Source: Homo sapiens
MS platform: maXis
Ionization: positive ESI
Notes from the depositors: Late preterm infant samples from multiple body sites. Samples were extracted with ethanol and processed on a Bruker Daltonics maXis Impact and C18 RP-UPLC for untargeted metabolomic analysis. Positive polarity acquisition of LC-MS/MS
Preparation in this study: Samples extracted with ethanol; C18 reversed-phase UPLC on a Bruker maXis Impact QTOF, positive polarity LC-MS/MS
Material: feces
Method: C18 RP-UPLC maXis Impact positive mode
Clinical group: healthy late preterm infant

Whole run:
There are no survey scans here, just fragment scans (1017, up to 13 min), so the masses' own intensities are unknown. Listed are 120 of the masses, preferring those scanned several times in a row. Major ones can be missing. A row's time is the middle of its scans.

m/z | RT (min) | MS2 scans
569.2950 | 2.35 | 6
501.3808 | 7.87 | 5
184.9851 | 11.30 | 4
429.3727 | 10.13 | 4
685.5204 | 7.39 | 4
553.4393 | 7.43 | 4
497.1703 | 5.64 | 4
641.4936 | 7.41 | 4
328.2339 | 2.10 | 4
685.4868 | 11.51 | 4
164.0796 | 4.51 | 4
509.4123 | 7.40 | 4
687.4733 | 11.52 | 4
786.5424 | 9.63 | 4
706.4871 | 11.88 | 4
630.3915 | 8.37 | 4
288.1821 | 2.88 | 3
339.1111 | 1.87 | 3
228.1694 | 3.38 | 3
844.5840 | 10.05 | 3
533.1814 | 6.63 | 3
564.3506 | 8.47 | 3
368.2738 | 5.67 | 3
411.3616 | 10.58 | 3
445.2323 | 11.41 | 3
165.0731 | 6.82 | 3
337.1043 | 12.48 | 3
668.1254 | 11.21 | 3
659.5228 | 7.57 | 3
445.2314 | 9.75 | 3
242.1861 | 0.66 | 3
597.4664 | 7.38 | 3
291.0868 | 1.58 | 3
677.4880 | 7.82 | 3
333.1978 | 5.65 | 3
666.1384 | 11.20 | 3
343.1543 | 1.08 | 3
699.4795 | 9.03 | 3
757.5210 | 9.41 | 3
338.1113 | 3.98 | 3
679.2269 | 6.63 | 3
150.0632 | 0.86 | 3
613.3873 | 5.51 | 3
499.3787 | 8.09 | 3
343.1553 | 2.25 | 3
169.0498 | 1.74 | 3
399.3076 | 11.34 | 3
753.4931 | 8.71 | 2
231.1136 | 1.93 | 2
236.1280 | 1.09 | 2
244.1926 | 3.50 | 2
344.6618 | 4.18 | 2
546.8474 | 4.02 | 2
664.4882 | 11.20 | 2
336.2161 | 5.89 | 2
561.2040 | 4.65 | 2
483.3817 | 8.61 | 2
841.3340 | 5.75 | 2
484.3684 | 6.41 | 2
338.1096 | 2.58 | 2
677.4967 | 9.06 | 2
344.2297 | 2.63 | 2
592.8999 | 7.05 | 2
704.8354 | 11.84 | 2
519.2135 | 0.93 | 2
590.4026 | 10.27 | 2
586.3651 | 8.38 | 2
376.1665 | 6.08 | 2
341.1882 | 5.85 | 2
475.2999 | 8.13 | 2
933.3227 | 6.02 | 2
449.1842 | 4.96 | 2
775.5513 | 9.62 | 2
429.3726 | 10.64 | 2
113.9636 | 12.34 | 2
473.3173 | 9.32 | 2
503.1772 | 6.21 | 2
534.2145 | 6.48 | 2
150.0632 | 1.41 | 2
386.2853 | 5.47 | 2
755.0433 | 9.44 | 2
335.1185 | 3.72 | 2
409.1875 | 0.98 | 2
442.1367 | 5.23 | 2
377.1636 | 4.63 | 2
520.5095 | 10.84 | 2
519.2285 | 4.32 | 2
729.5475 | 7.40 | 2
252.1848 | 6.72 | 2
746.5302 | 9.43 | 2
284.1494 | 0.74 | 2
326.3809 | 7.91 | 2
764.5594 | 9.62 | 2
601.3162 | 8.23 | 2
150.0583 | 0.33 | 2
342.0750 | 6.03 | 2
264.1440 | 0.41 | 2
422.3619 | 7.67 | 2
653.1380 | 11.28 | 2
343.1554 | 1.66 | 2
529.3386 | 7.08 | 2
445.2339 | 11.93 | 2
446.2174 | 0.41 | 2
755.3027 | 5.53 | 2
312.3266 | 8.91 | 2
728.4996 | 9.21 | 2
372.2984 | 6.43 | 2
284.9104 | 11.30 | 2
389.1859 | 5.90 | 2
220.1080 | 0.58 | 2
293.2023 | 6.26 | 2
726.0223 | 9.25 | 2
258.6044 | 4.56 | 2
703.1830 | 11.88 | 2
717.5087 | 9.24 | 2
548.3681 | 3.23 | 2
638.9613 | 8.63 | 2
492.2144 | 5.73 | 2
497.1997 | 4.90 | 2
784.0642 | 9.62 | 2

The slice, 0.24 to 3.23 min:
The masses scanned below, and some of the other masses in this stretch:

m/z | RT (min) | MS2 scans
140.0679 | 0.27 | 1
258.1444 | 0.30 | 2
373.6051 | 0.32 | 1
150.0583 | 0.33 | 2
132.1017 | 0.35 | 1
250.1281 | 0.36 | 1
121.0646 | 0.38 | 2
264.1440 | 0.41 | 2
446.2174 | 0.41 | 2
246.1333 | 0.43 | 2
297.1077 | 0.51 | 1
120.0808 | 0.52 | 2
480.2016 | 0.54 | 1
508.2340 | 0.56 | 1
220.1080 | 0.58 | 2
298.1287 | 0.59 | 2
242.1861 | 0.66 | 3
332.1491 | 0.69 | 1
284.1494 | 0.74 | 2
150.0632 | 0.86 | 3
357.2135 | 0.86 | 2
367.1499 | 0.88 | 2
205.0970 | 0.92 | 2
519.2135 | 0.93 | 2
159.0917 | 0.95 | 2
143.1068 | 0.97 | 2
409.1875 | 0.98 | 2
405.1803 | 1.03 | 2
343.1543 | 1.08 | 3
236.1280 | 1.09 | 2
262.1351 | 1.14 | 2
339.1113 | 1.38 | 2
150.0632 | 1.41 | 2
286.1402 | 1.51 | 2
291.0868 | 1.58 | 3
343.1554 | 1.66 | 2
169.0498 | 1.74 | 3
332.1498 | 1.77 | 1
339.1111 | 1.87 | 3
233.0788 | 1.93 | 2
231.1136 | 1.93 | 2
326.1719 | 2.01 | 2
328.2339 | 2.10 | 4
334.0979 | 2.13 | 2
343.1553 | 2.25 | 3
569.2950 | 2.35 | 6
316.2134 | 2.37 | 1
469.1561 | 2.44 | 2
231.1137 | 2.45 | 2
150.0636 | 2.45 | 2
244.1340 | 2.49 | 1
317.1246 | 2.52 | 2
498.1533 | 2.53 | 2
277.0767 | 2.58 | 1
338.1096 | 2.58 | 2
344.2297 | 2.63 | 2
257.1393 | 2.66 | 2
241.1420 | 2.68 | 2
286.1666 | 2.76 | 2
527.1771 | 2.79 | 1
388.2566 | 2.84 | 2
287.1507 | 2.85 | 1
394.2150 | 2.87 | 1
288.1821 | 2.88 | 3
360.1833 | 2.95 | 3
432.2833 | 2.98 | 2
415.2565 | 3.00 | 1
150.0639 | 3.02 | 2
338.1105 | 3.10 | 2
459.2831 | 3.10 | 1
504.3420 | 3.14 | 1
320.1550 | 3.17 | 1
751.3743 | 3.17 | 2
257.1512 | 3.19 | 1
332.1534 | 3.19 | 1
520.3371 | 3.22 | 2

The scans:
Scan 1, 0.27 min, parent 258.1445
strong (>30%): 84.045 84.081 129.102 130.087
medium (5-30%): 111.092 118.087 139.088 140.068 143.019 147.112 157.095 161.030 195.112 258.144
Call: Composition C11H20N3O4+; not identified further.
Peak assignments: m/z 258.144 C11H20N3O4+ (precursor); m/z 195.112 C10H15N2O2+ (CH5NO2 lost); m/z 147.112 C6H15N2O2+; m/z 139.088 C7H11N2O+; m/z 130.087 C6H12NO2+; m/z 129.102 C6H13N2O+; m/z 118.087 C5H12NO2+; m/z 111.092 C6H11N2+; m/z 84.081 C5H10N+; m/z 84.045 C4H6NO+

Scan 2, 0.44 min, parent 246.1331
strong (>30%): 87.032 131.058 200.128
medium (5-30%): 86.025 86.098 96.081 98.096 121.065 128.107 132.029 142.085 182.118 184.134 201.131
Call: C11H20NO5+; most likely C11H19NO5 as [M+H]+. No structure assigned. Likely class: Carboxylic acids and derivatives.
Peak assignments: m/z 200.128 C10H18NO3+ (CH2O2 lost); m/z 184.134 C10H18NO2+ (CH2O3 lost); m/z 182.118 C10H16NO2+ (CH2O2 + H2O lost); m/z 132.029 C4H6NO4+; m/z 128.107 C7H14NO+; m/z 121.065 C8H9O+; m/z 98.096 C6H12N+; m/z 96.081 C6H10N+; m/z 86.098 C5H12N+; m/z 86.025 C3H4NO2+
Possible structures for C11H19NO5 [M+H]+ (probability): CC(=O)CC(NC(CC(C)C)C(=O)O)C(=O)O (in silico) 14%; other 86%

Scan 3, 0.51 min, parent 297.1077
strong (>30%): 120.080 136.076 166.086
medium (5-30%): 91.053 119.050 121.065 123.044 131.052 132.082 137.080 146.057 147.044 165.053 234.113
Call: C13H17N2O6+; most likely C13H16N2O6 as [M+H]+. No structure assigned.
Peak assignments: m/z 166.086 C9H12NO2+; m/z 165.053 C9H9O3+; m/z 147.044 C9H7O2+; m/z 136.076 C8H10NO+; m/z 132.082 C9H10N+; m/z 123.044 C7H7O2+; m/z 121.065 C8H9O+; m/z 120.080 C8H10N+; m/z 119.050 C8H7O+; m/z 91.053 C7H7+
Possible structures for C13H16N2O6 [M+H]+ (probability): NC(CC(=O)NC(Cc1ccc(O)cc1)C(=O)O)C(=O)O 6%; Aspartyltyrosine, NC(CC(=O)O)C(=O)NC(Cc1ccc(O)cc1)C(=O)O 6%; other 88%

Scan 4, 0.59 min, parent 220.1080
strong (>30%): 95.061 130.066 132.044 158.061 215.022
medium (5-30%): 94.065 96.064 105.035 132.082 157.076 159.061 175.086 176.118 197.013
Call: C11H14N3O2+; most likely C11H13N3O2 as [M+H]+. No structure assigned.
Peak assignments: m/z 176.118 C10H14N3+ (CO2 lost); m/z 175.086 C10H11N2O+ (CH3NO lost); m/z 158.061 C10H8NO+ (CH6N2O lost); m/z 157.076 C10H9N2+ (CH5NO2 lost); m/z 132.082 C9H10N+ (C2H4N2O2 lost); m/z 132.044 C8H6NO+ (C3H8N2O lost); m/z 130.066 C9H8N+ (C2H6N2O2 lost); m/z 105.035 C7H5O+; m/z 95.061 C5H7N2+; m/z 94.065 C6H8N+

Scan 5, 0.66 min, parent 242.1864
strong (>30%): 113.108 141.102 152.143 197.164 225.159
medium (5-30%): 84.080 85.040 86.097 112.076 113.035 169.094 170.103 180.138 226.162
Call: C12H24N3O2+; most likely C12H23N3O2 as [M+H]+. No structure assigned.
Peak assignments: m/z 225.159 C12H21N2O2+ (NH3 lost); m/z 197.164 C11H21N2O+ (CH3NO lost); m/z 180.138 C11H18NO+ (CH6N2O lost); m/z 152.143 C10H18N+ (C2H6N2O2 lost); m/z 141.102 C7H13N2O+; m/z 113.108 C6H13N2+; m/z 113.035 C4H5N2O2+; m/z 112.076 C6H10NO+; m/z 86.097 C5H12N+; m/z 85.040 C3H5N2O+; m/z 84.080 C5H10N+
Possible structures for C12H23N3O2 [M+H]+ (probability): 3-(4-aminobutyl)-6-(2-methylpropyl)piperazine-2,5-dione, CC(C)CC1NC(=O)C(CCCCN)NC1=O 27%; 3-(4-aminobutyl)-6-[(2S)-butan-2-yl]piperazine-2,5-dione, CCC(C)C1NC(=O)C(CCCCN)NC1=O (in silico) 8%; other 65%

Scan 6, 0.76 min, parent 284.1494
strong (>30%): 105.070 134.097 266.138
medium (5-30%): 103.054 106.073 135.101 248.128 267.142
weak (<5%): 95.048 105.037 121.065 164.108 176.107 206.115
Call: C14H22NO5+; most likely C14H21NO5 as [M+H]+. No structure assigned.
Peak assignments: m/z 266.138 C14H20NO4+ (H2O lost); m/z 248.128 C14H18NO3+ (2 H2O lost); m/z 134.097 C9H12N+; m/z 105.070 C8H9+; m/z 103.054 C8H7+
Possible structures for C14H21NO5 [M+H]+ (probability): 3,4,5,6-tetrahydroxy-2-(2-phenylethylamino)hexanal, O=CC(NCCc1ccccc1)C(O)C(O)C(O)CO 14%; OCC1OC(O)(CNCCc2ccccc2)C(O)C1O (in silico) 5%; OC1COC(O)(CNCCc2ccccc2)C(O)C1O (in silico) 5%; OCC1(O)OC(CNCCc2ccccc2)C(O)C1O 3%; other 73%

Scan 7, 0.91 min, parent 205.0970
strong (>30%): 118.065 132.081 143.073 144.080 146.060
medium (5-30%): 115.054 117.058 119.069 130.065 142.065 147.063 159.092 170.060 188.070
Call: Tryptophan, C11H12N2O2, [M+H]+, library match (level 2). SMILES NC(Cc1c[nH]c2ccccc12)C(=O)O.
Peak assignments: m/z 188.070 C11H10NO2+ (NH3 lost); m/z 170.060 C11H8NO+ (H2O + NH3 lost); m/z 159.092 C10H11N2+ tryptophan immonium; m/z 146.060 C9H8NO+ (C2H5NO lost); m/z 144.080 C10H10N+ (CH3NO2 lost); m/z 142.065 C10H8N+ (CH5NO2 lost); m/z 132.081 C9H10N+ (piece *Cc1c[nH]c2ccccc12); m/z 130.065 C9H8N+ indolylmethyl (quinolinium); m/z 118.065 C8H8N+ (piece *c1c[nH]c2ccccc12); m/z 115.054 C9H7+ (C2H6N2O2 lost)

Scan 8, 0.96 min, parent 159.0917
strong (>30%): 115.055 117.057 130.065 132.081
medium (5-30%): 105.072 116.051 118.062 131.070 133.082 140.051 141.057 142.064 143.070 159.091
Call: C10H11N2+; most likely C10H10N2 as [M+H]+. No structure assigned.
Peak assignments: m/z 159.091 C10H11N2+ (precursor); m/z 142.064 C10H8N+ (NH3 lost); m/z 132.081 C9H10N+ (HCN lost); m/z 130.065 C9H8N+ (CH3N lost); m/z 115.055 C9H7+ (CH4N2 lost); m/z 105.072 C8H9+ (C2H2N2 lost)
Possible structures for C10H10N2 [M+H]+ (probability): 1,2,3,4-tetrahydropyrrolo[2,3-b]indole, c1ccc2c3c([nH]c2c1)NCC3 39%; 3-(aziridin-2-yl)-1H-indole, c1ccc2c(C3CN3)c[nH]c2c1 10%; 2-(1H-indol-3-yl)ethanimine, N=CCc1c[nH]c2ccccc12 6%; other 45%

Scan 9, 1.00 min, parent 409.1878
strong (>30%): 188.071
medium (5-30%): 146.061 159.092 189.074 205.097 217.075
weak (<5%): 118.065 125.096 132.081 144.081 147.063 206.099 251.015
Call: Elutes with scan 7, and together they fit one molecule, C11H12N2O2, as [M+H]+ there and [2M+H]+ here. That would make the ion C22H25N4O4+.
Peak assignments: m/z 205.097 C11H13N2O2+; m/z 188.071 C11H10NO2+; m/z 159.092 C10H11N2+; m/z 146.061 C9H8NO+; m/z 144.081 C10H10N+

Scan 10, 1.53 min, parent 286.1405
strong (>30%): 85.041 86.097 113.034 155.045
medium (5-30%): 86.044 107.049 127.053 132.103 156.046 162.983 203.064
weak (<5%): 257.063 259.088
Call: C12H20N3O5+; most likely C12H19N3O5 as [M+H]+. No structure assigned.
Peak assignments: m/z 155.045 C6H7N2O3+; m/z 132.103 C6H14NO2+; m/z 113.034 C4H5N2O2+; m/z 107.049 C7H7O+; m/z 86.097 C5H12N+; m/z 85.041 C3H5N2O+
Possible structures for C12H19N3O5 [M+H]+ (probability): CC(C)CC(NC(=O)CCN1CC(O)=NC1=O)C(=O)O (in silico) 11%; other 89%

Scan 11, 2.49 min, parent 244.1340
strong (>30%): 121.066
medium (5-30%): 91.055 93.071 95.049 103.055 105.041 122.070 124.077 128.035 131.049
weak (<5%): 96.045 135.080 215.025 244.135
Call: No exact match. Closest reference: FA 8:2;O amide of tyramine ([M+H-H2O]+ 258.1489), shifted by -14.0157 (-CH2). 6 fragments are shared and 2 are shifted. That gives C15H18NO2+. The link is tentative.
Peak assignments: m/z 244.135 C15H18NO2+ (precursor); m/z 124.077 C7H10NO+; m/z 121.066 C8H9O+; m/z 103.055 C8H7+; m/z 95.049 C6H7O+; m/z 93.071 C7H9+; m/z 91.055 C7H7+

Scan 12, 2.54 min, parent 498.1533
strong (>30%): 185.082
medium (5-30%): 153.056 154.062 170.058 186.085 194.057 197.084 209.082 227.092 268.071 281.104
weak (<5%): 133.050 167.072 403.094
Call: Best ion formula, uncertain: C19H29N3NaO9S+. Another ion of the same compound would help confirm this.
Peak assignments: m/z 227.092 C11H15O5+; m/z 209.082 C11H13O4+; m/z 197.084 C7H17O4S+; m/z 185.082 C9H13O4+; m/z 153.056 C8H9O3+; m/z 133.050 C5H9O4+

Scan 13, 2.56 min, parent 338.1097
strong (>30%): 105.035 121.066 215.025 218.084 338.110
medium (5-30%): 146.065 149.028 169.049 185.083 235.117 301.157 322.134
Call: Best ion formula, uncertain: C18H18NaO5+. What was isolated is the M+1 isotope of that ion.

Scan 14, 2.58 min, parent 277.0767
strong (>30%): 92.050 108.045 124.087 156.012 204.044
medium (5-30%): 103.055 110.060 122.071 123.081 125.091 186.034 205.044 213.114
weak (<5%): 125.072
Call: C12H13N4O2S+; most likely C12H12N4O2S as [M+H]+. No structure assigned. Likely class: Benzene and substituted derivatives.
Peak assignments: m/z 213.114 C12H13N4+ (O2S lost); m/z 186.034 C6H8N3O2S+ (C6H5N lost); m/z 156.012 C6H6NO2S+; m/z 125.072 C6H9N2O+; m/z 124.087 C6H10N3+; m/z 123.081 C8H11O+; m/z 122.071 C6H8N3+; m/z 110.060 C6H8NO+; m/z 108.045 C6H6NO+; m/z 103.055 C8H7+; m/z 92.050 C6H6N+

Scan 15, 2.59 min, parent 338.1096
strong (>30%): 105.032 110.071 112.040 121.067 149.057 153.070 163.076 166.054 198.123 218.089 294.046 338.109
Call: Best ion formula, uncertain: C18H18NaO5+. What was isolated is the M+1 isotope of that ion.

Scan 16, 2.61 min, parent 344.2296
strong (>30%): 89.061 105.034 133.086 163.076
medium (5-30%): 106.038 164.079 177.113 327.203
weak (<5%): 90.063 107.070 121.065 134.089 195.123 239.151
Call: [M+NH4]+ of C14H30O8, probably heptaethylene glycol, OCCOCCOCCOCCOCCOCCOCCO.
Peak assignments: m/z 327.203 C14H31O8+ (NH3 lost); m/z 239.151 C10H23O6+ (piece *OCCOCCOCCOCCOCCO); m/z 177.113 C8H17O4+ (piece *CCOCCOCCOCCO); m/z 163.076 C10H11O2+; m/z 133.086 C6H13O3+ (piece *CCOCCOCCO); m/z 105.034 C7H5O+; m/z 89.061 C4H9O2+ (piece *CCOCCO)
Possible structures for C14H30O8 [M+NH4]+ (probability): heptaethylene glycol, OCCOCCOCCOCCOCCOCCOCCO 87%; other 13%

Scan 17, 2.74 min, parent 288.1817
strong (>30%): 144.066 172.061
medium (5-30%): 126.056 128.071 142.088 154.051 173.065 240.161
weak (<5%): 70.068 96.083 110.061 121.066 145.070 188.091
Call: C14H26NO5+; most likely C14H25NO5 as [M+H]+. No structure assigned.
Peak assignments: m/z 240.161 C13H22NO3+ (CH4O2 lost); m/z 172.061 C7H10NO4+; m/z 154.051 C7H8NO3+; m/z 144.066 C6H10NO3+; m/z 142.088 C7H12NO2+; m/z 128.071 C6H10NO2+; m/z 126.056 C6H8NO2+

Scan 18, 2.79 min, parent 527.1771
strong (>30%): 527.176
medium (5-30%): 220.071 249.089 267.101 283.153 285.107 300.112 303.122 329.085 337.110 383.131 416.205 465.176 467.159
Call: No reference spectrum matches. No confident formula. Neutral losses: C2H4O2 to 467.159.

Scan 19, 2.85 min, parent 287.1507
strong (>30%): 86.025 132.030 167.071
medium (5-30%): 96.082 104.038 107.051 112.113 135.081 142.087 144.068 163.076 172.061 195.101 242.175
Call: Composition C14H23O6+; not identified further. A better scan would help confirm this. Much of the strong signal is not assigned to this ion.

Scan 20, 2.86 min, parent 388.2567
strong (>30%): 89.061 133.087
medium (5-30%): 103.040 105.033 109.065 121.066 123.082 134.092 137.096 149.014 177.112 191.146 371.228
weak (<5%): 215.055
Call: [M+NH4]+ of C16H34O9, probably Octaethylene glycol, OCCOCCOCCOCCOCCOCCOCCOCCO.
Peak assignments: m/z 371.228 C16H35O9+ (NH3 lost); m/z 177.112 C8H17O4+ (piece *CCOCCOCCOCCO); m/z 137.096 C9H13O+; m/z 133.087 C6H13O3+ (piece *CCOCCOCCO); m/z 121.066 C8H9O+; m/z 109.065 C7H9O+; m/z 105.033 C7H5O+; m/z 103.040 C4H7O3+; m/z 89.061 C4H9O2+ (piece *CCOCCO)
Possible structures for C16H34O9 [M+NH4]+ (probability): Octaethylene glycol, OCCOCCOCCOCCOCCOCCOCCOCCO 89%; other 11%

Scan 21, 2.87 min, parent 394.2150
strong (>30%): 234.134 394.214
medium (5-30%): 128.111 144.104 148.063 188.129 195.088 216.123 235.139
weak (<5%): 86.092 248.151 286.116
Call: C23H28N3O3+; most likely C23H27N3O3 as [M+H]+. No structure assigned. A better scan would help confirm this.
Peak assignments: m/z 394.214 C23H28N3O3+ (precursor); m/z 286.116 C15H16N3O3+; m/z 188.129 C9H18NO3+
Possible structures for C23H27N3O3 [M+H]+ (probability): CCOc1cc(C(=O)N(C)CCCc2cc(-c3ccccc3)n[nH]2)ccc1OC 5%; CCOc1ccc(C(=O)NCCCc2cn(-c3ccccc3)nc2C)cc1OC 4%; CCOc1ccc(C(=O)N2CCCN(Cc3ccc(C#N)cc3)CC2)cc1OC 4%; other 87%

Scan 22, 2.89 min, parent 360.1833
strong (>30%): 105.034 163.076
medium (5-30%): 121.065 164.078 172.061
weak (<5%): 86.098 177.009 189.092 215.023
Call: Tentatively Di(propylene glycol) dibenzoate, CC(COCC(C)OC(=O)c1ccccc1)OC(=O)c1ccccc1 (C20H22O5, [M+NH4]+). Likely class: Benzene and substituted derivatives.
Peak assignments: m/z 172.061 C7H10NO4+; m/z 163.076 C10H11O2+; m/z 121.065 C8H9O+; m/z 105.034 C7H5O+
Possible structures for C20H22O5 [M+NH4]+ (probability): Di(propylene glycol) dibenzoate, CC(COCC(C)OC(=O)c1ccccc1)OC(=O)c1ccccc1 62%; 2-(2-benzoyloxypropoxy)propyl benzoate, CC(COC(=O)c1ccccc1)OCC(C)OC(=O)c1ccccc1 14%; 2-(1-benzoyloxypropan-2-yloxy)propyl benzoate, CC(COC(=O)c1ccccc1)OC(C)COC(=O)c1ccccc1 6%; 3-(3-benzoyloxypropoxy)propyl benzoate, O=C(OCCCOCCCOC(=O)c1ccccc1)c1ccccc1 4%; other 14%

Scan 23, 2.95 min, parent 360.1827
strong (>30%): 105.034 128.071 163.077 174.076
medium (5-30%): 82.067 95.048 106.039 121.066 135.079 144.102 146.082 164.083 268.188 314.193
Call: Best ion formula, uncertain: C20H26NO5+. A better scan would help confirm this.
Peak assignments: m/z 174.076 C7H12NO4+; m/z 163.077 C10H11O2+; m/z 146.082 C6H12NO3+; m/z 144.102 C7H14NO2+; m/z 135.079 C9H11O+; m/z 128.071 C6H10NO2+; m/z 121.066 C8H9O+; m/z 105.034 C7H5O+; m/z 95.048 C6H7O+; m/z 82.067 C5H8N+

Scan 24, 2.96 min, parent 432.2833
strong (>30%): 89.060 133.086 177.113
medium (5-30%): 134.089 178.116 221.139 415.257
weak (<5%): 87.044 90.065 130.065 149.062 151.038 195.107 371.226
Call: [M+NH4]+ of C18H38O10, probably Nonaethylene glycol, OCCOCCOCCOCCOCCOCCOCCOCCOCCO.
Peak assignments: m/z 415.257 C18H39O10+ (NH3 lost); m/z 371.226 C16H35O9+ (piece *OCCOCCOCCOCCOCCOCCOCCOCCO); m/z 221.139 C10H21O5+ (piece *CCOCCOCCOCCOCCO); m/z 177.113 C8H17O4+ (piece *CCOCCOCCOCCO); m/z 133.086 C6H13O3+ (piece *CCOCCOCCO); m/z 89.060 C4H9O2+ (piece *CCOCCO)
Possible structures for C18H38O10 [M+NH4]+ (probability): Nonaethylene glycol, OCCOCCOCCOCCOCCOCCOCCOCCOCCO 86%; other 14%

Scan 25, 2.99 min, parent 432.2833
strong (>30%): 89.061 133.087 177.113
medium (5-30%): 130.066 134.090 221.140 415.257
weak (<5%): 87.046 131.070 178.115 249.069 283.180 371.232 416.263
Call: [M+NH4]+ of C18H38O10, probably Nonaethylene glycol, OCCOCCOCCOCCOCCOCCOCCOCCOCCO. Likely class: Organooxygen compounds.
Peak assignments: m/z 415.257 C18H39O10+ (NH3 lost); m/z 221.140 C10H21O5+ (piece *CCOCCOCCOCCOCCO); m/z 177.113 C8H17O4+ (piece *CCOCCOCCOCCO); m/z 133.087 C6H13O3+ (piece *CCOCCOCCO); m/z 89.061 C4H9O2+ (piece *CCOCCO)
Possible structures for C18H38O10 [M+NH4]+ (probability): Nonaethylene glycol, OCCOCCOCCOCCOCCOCCOCCOCCOCCO 87%; other 13%

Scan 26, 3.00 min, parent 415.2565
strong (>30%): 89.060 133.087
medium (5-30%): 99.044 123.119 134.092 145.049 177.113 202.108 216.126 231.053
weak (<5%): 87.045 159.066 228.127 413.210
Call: Elutes with scan 24, and the two masses fit one molecule, C18H38O10, as [M+NH4]+ there and [M+H]+ here. [M+H]+ of C18H38O10, probably Nonaethylene glycol, OCCOCCOCCOCCOCCOCCOCCOCCOCCO. Likely class: Organooxygen compounds.
Peak assignments: m/z 177.113 C8H17O4+ (piece *CCOCCOCCOCCO); m/z 159.066 C7H11O4+; m/z 145.049 C6H9O4+; m/z 133.087 C6H13O3+ (piece *CCOCCOCCO); m/z 99.044 C5H7O2+; m/z 89.060 C4H9O2+ (piece *CCOCCO); m/z 87.045 C4H7O2+
Possible structures for C18H38O10 [M+H]+ (probability): Nonaethylene glycol, OCCOCCOCCOCCOCCOCCOCCOCCOCCO 78%; other 22%

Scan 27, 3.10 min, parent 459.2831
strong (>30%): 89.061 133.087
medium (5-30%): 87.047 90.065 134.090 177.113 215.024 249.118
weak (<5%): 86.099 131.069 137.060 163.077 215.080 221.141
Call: [M+H]+ of C20H42O11, probably decaethylene glycol, OCCOCCOCCOCCOCCOCCOCCOCCOCCOCCO. Likely class: Organooxygen compounds.
Peak assignments: m/z 177.113 C8H17O4+ (piece *CCOCCOCCOCCO); m/z 163.077 C10H11O2+; m/z 133.087 C6H13O3+ (piece *CCOCCOCCO); m/z 131.069 C6H11O3+; m/z 89.061 C4H9O2+ (piece *CCOCCO)
Possible structures for C20H42O11 [M+H]+ (probability): decaethylene glycol, OCCOCCOCCOCCOCCOCCOCCOCCOCCOCCO 89%; other 11%

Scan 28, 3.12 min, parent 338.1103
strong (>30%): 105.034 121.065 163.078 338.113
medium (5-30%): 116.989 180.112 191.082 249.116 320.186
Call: [M+Na]+ of C18H18O5; a weak lead is Diethylene glycol dibenzoate, O=C(OCCOCCOC(=O)c1ccccc1)c1ccccc1 or something close to it. What was isolated is the M+1 isotope of that ion.

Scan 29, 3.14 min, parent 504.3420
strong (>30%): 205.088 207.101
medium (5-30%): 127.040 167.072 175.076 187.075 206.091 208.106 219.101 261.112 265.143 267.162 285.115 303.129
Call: C22H50NO11+; most likely C22H46O11 as [M+NH4]+. No structure assigned. A better scan would help confirm this.
Peak assignments: m/z 303.129 C10H23O10+; m/z 265.143 C15H21O4+; m/z 261.112 C15H17O4+; m/z 219.101 C13H15O3+; m/z 207.101 C12H15O3+; m/z 187.075 C12H11O2+; m/z 175.076 C11H11O2+; m/z 167.072 C9H11O3+; m/z 127.040 C6H7O3+

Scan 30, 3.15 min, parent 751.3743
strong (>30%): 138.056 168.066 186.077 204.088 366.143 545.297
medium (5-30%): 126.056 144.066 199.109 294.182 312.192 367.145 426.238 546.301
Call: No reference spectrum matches. No confident formula.

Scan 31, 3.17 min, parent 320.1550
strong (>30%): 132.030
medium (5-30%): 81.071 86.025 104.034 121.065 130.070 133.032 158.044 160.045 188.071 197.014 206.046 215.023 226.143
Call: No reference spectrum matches. Ranked ion formulas (unconfirmed): C14H26NO5S+, score 0.18. Fragments with one fitting formula: 104.034 C3H6NO3+, 86.025 C3H4NO2+, 81.071 C6H9+.

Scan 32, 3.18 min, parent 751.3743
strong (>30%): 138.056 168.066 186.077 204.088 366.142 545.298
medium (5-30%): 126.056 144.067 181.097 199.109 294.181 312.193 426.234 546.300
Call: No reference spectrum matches. No confident formula.

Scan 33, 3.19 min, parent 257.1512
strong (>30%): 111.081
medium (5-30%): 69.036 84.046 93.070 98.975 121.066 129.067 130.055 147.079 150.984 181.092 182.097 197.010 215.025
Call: C12H21N2O4+; most likely C12H20N2O4 as [M+H]+. No structure assigned. A better scan would help confirm this.
Peak assignments: m/z 129.067 C5H9N2O2+; m/z 121.066 C8H9O+; m/z 111.081 C7H11O+; m/z 93.070 C7H9+
Possible structures for C12H20N2O4 [M+H]+ (probability): N(2)-[(2E)-3-methylhex-2-enoyl]-glutamine, CCCC(C)=CC(=O)NC(CCC(N)=O)C(=O)O 15%; other 85%

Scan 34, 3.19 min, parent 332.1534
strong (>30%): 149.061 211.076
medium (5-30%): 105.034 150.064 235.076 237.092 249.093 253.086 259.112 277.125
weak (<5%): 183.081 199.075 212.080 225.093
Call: Best ion formula, uncertain: C18H22NO5+. A better scan would help confirm this.
Peak assignments: m/z 253.086 C16H13O3+; m/z 249.093 C17H13O2+; m/z 237.092 C16H13O2+; m/z 235.076 C16H11O2+; m/z 225.093 C15H13O2+; m/z 211.076 C14H11O2+; m/z 199.075 C13H11O2+; m/z 183.081 C13H11O+; m/z 149.061 C9H9O2+; m/z 105.034 C7H5O+

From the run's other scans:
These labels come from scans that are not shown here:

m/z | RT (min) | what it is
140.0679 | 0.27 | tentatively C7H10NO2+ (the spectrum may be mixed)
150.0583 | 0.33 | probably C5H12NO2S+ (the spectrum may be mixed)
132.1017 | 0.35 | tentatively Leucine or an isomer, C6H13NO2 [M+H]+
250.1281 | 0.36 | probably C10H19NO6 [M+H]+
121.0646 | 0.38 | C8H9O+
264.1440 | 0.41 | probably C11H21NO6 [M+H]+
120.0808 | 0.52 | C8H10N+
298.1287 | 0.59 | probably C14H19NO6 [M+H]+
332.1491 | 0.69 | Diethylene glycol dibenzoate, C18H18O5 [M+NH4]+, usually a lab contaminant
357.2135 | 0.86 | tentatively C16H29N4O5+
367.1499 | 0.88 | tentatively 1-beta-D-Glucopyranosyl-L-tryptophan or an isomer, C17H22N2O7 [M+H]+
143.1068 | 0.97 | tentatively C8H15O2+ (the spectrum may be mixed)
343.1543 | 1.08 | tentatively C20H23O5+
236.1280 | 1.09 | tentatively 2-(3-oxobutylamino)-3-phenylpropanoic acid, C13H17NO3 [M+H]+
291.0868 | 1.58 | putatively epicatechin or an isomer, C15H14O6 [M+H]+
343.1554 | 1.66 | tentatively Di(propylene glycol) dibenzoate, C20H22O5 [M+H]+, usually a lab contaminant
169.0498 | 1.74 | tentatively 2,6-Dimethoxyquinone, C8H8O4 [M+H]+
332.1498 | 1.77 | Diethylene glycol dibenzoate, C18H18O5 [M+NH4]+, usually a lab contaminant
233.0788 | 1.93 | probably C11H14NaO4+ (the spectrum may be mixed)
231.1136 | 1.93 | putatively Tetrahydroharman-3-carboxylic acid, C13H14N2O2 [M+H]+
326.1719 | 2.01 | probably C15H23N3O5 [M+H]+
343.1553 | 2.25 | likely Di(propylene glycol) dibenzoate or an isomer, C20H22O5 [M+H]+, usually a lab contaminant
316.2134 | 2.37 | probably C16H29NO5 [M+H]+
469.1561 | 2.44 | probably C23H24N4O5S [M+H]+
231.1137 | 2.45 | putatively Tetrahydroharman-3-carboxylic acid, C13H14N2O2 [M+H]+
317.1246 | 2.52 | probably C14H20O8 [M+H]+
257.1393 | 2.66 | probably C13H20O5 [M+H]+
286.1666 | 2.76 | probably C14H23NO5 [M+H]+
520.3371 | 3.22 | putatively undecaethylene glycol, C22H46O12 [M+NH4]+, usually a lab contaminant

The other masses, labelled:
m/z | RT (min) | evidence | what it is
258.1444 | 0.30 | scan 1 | C11H20N3O4+
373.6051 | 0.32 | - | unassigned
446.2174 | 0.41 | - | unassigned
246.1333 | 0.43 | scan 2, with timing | probably [M+H-H2O]+ of the molecule that gives 264.1440 (C11H21NO6)
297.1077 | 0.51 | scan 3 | probably C13H16N2O6 [M+H]+
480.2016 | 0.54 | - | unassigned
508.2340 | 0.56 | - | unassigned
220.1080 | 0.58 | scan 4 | probably C11H13N3O2 [M+H]+
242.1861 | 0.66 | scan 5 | probably C12H23N3O2 [M+H]+
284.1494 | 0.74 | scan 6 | probably C14H21NO5 [M+H]+
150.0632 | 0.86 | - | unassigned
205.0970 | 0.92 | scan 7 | putatively Tryptophan, C11H12N2O2 [M+H]+
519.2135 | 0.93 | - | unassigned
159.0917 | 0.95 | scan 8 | probably C10H10N2 [M+H]+
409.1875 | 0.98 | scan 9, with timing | probably [2M+H]+ of the molecule that gives 205.0970 (putatively Tryptophan)
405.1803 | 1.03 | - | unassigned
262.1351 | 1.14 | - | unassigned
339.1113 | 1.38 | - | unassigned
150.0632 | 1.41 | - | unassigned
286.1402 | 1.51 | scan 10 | probably C12H19N3O5 [M+H]+
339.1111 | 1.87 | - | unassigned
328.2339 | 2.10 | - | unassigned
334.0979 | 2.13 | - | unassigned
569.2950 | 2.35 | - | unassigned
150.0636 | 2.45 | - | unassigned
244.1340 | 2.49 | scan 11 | C15H18NO2+
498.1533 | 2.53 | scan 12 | tentatively C19H29N3NaO9S+
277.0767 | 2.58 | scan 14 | probably C12H12N4O2S [M+H]+
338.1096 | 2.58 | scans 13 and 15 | perhaps an isotope peak of C18H18NaO5+
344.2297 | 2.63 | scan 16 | likely heptaethylene glycol, C14H30O8 [M+NH4]+, usually a lab contaminant
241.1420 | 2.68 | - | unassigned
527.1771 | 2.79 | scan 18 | unassigned
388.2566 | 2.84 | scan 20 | likely Octaethylene glycol, C16H34O9 [M+NH4]+, usually a lab contaminant
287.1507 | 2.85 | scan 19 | probably C14H23O6+ (the spectrum may be mixed)
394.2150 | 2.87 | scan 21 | probably C23H27N3O3 [M+H]+
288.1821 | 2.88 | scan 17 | probably C14H25NO5 [M+H]+
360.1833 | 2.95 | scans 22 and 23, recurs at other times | tentatively Di(propylene glycol) dibenzoate, C20H22O5 [M+NH4]+, usually a lab contaminant (perhaps background, or a peak's tail)
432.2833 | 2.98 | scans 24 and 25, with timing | probably [M+NH4]+ of the molecule that gives 415.2565 (likely Nonaethylene glycol), usually a lab contaminant
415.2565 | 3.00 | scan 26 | likely Nonaethylene glycol, C18H38O10 [M+H]+, usually a lab contaminant
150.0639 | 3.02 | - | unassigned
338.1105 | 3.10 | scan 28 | perhaps an isotope peak of C18H18NaO5+
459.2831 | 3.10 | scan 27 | likely decaethylene glycol, C20H42O11 [M+H]+, usually a lab contaminant
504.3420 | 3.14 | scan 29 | probably C22H46O11 [M+NH4]+
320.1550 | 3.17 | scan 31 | unassigned
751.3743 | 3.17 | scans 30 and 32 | unassigned
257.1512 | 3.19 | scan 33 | probably C12H20N2O4 [M+H]+
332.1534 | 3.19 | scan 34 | tentatively C18H22NO5+

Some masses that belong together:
- At 0.41 min, 2 masses probably come from one molecule, C11H21NO6: 264.1440 [M+H]+ and 246.1333 [M+H-H2O]+.
- At 0.92 min, 2 masses probably come from one molecule, putatively Tryptophan (C11H12N2O2): 205.0970 [M+H]+ and 409.1875 [2M+H]+.
- At 3.00 min, 2 masses probably come from one molecule, likely Nonaethylene glycol (C18H38O10), usually a lab contaminant: 415.2565 [M+H]+ and 432.2833 [M+NH4]+.